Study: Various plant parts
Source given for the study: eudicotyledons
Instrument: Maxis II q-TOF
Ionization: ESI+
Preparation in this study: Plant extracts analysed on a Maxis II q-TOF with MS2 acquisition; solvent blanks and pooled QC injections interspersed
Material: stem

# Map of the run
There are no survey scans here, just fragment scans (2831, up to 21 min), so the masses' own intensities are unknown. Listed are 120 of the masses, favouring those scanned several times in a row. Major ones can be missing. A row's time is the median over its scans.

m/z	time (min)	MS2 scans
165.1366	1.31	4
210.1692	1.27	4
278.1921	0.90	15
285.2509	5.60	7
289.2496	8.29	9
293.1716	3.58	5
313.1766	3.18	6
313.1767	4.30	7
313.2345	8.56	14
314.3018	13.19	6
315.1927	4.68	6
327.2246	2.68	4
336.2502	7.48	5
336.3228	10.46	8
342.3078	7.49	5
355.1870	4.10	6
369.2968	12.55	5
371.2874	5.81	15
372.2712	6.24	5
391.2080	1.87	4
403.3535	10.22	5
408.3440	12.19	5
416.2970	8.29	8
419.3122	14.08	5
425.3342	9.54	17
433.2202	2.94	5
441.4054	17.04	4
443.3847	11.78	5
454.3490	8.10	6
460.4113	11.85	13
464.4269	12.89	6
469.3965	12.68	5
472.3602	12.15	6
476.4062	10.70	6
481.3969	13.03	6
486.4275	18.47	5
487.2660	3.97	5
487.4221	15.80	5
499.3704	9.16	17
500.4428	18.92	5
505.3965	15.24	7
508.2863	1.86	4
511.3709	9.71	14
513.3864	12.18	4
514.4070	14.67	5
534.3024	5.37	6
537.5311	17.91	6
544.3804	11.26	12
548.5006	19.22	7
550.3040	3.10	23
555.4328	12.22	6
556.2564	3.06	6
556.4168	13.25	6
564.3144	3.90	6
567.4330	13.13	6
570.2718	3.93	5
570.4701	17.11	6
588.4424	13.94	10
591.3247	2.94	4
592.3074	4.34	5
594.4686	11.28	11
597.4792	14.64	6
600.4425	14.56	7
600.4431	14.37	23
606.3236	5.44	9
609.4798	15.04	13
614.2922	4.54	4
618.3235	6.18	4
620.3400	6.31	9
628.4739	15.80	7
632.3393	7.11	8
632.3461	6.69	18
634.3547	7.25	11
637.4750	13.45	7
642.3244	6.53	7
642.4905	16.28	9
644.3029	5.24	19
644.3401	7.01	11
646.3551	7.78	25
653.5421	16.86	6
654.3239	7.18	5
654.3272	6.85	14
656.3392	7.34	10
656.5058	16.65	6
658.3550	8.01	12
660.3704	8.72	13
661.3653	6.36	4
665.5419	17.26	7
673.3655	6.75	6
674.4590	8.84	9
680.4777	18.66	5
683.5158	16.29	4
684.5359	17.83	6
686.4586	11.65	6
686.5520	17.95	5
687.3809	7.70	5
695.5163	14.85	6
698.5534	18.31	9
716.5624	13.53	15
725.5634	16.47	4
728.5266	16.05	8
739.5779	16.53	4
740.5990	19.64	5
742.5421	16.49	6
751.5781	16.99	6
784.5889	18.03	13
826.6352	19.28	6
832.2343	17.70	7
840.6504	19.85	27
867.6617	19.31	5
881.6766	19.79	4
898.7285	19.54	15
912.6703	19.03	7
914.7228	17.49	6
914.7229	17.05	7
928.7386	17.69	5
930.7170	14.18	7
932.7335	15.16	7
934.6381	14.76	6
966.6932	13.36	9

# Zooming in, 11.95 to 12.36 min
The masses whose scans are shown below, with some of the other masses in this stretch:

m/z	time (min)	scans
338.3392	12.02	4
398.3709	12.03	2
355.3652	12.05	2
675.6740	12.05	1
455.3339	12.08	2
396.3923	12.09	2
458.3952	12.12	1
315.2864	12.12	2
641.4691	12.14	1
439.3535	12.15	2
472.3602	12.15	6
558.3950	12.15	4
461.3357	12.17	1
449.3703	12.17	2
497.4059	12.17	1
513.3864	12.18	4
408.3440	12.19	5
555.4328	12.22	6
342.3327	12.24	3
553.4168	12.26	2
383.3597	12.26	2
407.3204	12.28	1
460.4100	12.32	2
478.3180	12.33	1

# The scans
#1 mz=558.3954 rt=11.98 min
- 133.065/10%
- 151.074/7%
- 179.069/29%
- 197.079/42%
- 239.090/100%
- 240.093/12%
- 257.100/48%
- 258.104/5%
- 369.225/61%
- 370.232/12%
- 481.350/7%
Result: Likely formula C30H52O8 ([M+NH4]+, ion C30H56NO8+).
Peaks: 481.350: C28H49O6+ | 369.225: C20H33O6+ | 257.100: C12H17O6+ | 239.090: C12H15O5+ | 197.079: C10H13O4+ | 179.069: C10H11O3+ | 151.074: C9H11O2+ | 133.065: C9H9O+

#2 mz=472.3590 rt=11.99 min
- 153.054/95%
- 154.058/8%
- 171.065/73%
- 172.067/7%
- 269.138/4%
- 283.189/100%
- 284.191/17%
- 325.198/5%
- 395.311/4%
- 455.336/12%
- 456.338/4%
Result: Tentative composition C26H50NO6+. This scan alone may not settle the call.
Peaks: 455.336: C26H47O6+ | 395.311: C24H43O4+ | 283.189: C16H27O4+ | 171.065: C8H11O4+ | 153.054: C8H9O3+

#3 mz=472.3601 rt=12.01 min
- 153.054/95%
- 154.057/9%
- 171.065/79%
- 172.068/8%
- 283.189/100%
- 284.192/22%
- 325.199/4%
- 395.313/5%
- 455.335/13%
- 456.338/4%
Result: Tentative composition C26H50NO6+. This scan alone may not settle the call.
Peaks: 455.335: C26H47O6+ | 395.313: C24H43O4+ | 283.189: C16H27O4+ | 171.065: C8H11O4+ | 153.054: C8H9O3+

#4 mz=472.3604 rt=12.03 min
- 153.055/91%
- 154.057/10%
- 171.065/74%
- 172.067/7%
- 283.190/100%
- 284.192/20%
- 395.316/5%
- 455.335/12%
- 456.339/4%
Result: Likely formula C26H46O6 ([M+NH4]+, ion C26H50NO6+).
Peaks: 455.335: C26H47O6+ | 395.316: C24H43O4+ | 283.190: C16H27O4+ | 171.065: C8H11O4+ | 153.055: C8H9O3+

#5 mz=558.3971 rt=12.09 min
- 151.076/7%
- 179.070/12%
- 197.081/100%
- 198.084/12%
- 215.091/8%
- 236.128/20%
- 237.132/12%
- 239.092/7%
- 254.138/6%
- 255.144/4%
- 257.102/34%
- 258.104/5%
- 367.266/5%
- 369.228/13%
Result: Tentative composition C30H56NO8+.
Peaks: 369.228: C20H33O6+ | 367.266: C18H39O7+ | 257.102: C12H17O6+ | 255.144: C10H23O7+ | 254.138: C13H20NO4+ | 239.092: C12H15O5+ | 237.132: C10H21O6+ | 236.128: C13H18NO3+ | 215.091: C10H15O5+ | 197.081: C10H13O4+ | 179.070: C10H11O3+ | 151.076: C9H11O2+

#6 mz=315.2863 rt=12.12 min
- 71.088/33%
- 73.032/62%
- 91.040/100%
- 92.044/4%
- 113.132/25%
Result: Likely formula C19H38O3 ([M+H]+, ion C19H39O3+). Likely class: Fatty Acyls.
Peaks: 113.132: C8H17+ | 91.040: C3H7O3+
Ranked candidates for C19H38O3 [M+H]+: 2-ethylhexyl 3-(2-ethylhexoxy)propanoate, CCCCC(CC)COCCC(=O)OCC(CC)CCCC (0.10) | other (0.90)

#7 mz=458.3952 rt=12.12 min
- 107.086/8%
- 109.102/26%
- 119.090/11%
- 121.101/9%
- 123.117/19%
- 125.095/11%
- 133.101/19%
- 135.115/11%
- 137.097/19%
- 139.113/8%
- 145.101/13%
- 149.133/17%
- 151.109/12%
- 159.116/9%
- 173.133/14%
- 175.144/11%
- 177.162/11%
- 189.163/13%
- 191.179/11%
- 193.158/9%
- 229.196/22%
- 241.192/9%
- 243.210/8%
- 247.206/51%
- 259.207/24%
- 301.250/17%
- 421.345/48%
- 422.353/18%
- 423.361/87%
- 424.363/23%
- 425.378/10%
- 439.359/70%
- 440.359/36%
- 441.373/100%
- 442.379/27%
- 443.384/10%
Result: Likely formula C30H48O2 ([M+NH4]+, ion C30H52NO2+). This scan alone may not settle the call.
Peaks: 441.373: C30H49O2+ | 423.361: C30H47O+ | 301.250: C21H33O+ | 259.207: C18H27O+ | 247.206: C17H27O+ | 243.210: C18H27+ | 229.196: C17H25+ | 193.158: C13H21O+ | 191.179: C14H23+ | 189.163: C14H21+ | 177.162: C13H21+ | 173.133: C13H17+ | 159.116: C12H15+ | 149.133: C11H17+ | 145.101: C11H13+ | 139.113: C9H15O+ | 137.097: C9H13O+ | 135.115: C10H15+ | 133.101: C10H13+ | 125.095: C8H13O+ | 123.117: C9H15+ | 121.101: C9H13+ | 109.102: C8H13+ | 107.086: C8H11+

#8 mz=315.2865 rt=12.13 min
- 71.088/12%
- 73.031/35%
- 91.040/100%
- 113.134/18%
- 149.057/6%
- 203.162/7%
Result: Likely formula C19H38O3 ([M+H]+, ion C19H39O3+). Likely class: Fatty Acyls.
Peaks: 203.162: C11H23O3+ | 113.134: C8H17+ | 91.040: C3H7O3+
Ranked candidates for C19H38O3 [M+H]+: 2-ethylhexyl 3-(2-ethylhexoxy)propanoate, CCCCC(CC)COCCC(=O)OCC(CC)CCCC (0.10) | other (0.90)

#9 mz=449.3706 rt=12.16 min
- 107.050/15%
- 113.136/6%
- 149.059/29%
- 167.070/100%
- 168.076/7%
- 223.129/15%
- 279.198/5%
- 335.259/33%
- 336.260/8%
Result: Tentative composition C27H49N2O3+. This ion alone may not settle the call.
Peaks: 335.259: C21H35O3+ | 279.198: C17H27O3+ | 167.070: C9H11O3+ | 149.059: C9H9O2+ | 107.050: C7H7O+

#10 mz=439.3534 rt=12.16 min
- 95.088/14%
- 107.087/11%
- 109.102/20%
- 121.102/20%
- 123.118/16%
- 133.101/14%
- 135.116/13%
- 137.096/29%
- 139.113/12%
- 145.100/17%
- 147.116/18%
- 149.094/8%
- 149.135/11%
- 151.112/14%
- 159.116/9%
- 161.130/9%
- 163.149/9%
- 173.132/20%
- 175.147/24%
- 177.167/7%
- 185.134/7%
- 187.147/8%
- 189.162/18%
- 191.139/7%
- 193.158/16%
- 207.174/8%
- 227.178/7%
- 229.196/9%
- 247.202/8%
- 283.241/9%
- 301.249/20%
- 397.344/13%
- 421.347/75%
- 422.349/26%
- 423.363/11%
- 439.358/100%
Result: Tentative composition C30H47O2+.
Peaks: 439.358: precursor | 421.347: C30H45O+ | 397.344: C28H45O+ | 301.249: C21H33O+ | 283.241: C21H31+ | 229.196: C17H25+ | 227.178: C17H23+ | 207.174: C14H23O+ | 193.158: C13H21O+ | 189.162: C14H21+ | 187.147: C14H19+ | 175.147: C13H19+ | 173.132: C13H17+ | 163.149: C12H19+ | 161.130: C12H17+ | 159.116: C12H15+ | 151.112: C10H15O+ | 147.116: C11H15+ | 145.100: C11H13+ | 137.096: C9H13O+ | 135.116: C10H15+ | 133.101: C10H13+ | 123.118: C9H15+ | 121.102: C9H13+ | 109.102: C8H13+ | 107.087: C8H11+

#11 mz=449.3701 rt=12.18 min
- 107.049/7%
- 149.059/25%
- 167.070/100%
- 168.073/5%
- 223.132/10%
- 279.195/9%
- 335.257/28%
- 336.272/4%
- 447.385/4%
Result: Tentative composition C27H49N2O3+. This ion alone may not settle the call.
Peaks: 335.257: C21H35O3+ | 279.195: C17H27O3+ | 223.132: C13H19O3+ | 167.070: C9H11O3+ | 149.059: C9H9O2+ | 107.049: C7H7O+

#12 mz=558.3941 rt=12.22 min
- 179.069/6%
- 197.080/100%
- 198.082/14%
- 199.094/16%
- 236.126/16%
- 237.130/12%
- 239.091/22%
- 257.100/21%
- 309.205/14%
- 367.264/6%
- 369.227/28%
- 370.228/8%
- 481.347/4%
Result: Tentative composition C30H56NO8+.
Peaks: 481.347: C28H49O6+ | 369.227: C20H33O6+ | 309.205: C18H29O4+ | 257.100: C12H17O6+ | 239.091: C12H15O5+ | 237.130: C10H21O6+ | 236.126: C13H18NO3+ | 199.094: C10H15O4+ | 197.080: C10H13O4+ | 179.069: C10H11O3+

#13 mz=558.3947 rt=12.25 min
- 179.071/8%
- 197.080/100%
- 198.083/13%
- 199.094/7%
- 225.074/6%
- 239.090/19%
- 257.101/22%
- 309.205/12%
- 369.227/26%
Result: Tentative composition C30H56NO8+.
Peaks: 369.227: C20H33O6+ | 309.205: C18H29O4+ | 257.101: C12H17O6+ | 239.090: C12H15O5+ | 225.074: C11H13O5+ | 199.094: C10H15O4+ | 197.080: C10H13O4+ | 179.071: C10H11O3+

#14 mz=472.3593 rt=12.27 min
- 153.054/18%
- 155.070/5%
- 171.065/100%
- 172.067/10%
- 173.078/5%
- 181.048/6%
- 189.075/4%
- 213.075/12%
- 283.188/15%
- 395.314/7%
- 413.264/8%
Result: Tentative composition C26H50NO6+.
Peaks: 395.314: C24H43O4+ | 283.188: C16H27O4+ | 213.075: C10H13O5+ | 189.075: C8H13O5+ | 181.048: C9H9O4+ | 173.078: C8H13O4+ | 171.065: C8H11O4+ | 155.070: C8H11O3+ | 153.054: C8H9O3+

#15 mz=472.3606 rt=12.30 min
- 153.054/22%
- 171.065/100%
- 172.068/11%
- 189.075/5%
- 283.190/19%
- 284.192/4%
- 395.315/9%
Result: Tentative composition C26H50NO6+.
Peaks: 395.315: C24H43O4+ | 283.190: C16H27O4+ | 189.075: C8H13O5+ | 171.065: C8H11O4+ | 153.054: C8H9O3+

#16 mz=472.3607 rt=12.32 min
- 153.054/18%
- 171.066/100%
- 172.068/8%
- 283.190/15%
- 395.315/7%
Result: Tentative composition C26H50NO6+.
Peaks: 395.315: C24H43O4+ | 283.190: C16H27O4+ | 171.066: C8H11O4+ | 153.054: C8H9O3+

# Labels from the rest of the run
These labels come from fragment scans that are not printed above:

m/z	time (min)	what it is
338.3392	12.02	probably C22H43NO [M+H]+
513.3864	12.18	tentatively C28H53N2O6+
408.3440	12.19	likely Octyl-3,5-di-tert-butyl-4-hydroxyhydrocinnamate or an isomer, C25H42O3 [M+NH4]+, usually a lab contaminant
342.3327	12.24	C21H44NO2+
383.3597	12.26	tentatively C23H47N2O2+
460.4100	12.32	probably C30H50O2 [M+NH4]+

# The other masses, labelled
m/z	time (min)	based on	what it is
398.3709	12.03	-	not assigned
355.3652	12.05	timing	probably [M+NH4]+ of the molecule that gives 338.3392 (C22H43NO)
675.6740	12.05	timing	probably [2M+H]+ of the molecule that gives 338.3392 (C22H43NO)
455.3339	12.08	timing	probably [M+H]+ of the molecule that gives 472.3602 (C26H46O6)
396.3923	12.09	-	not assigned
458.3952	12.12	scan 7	probably C30H48O2 [M+NH4]+
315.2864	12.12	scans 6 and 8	probably C19H38O3 [M+H]+
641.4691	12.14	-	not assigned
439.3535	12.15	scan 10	tentatively C30H47O2+
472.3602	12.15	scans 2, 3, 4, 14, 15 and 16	probably C26H46O6 [M+NH4]+
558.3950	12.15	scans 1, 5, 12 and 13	probably C30H52O8 [M+NH4]+
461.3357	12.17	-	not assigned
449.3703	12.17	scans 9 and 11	tentatively C27H49N2O3+
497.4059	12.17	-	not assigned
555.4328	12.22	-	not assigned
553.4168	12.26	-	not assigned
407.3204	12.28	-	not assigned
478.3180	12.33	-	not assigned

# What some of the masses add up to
- At 12.02 min, 3 masses probably come from one molecule, C22H43NO: 338.3392 [M+H]+, 355.3652 [M+NH4]+ and 675.6740 [2M+H]+.
- At 12.15 min, 2 masses probably come from one molecule, C26H46O6: 472.3602 [M+NH4]+ and 455.3339 [M+H]+.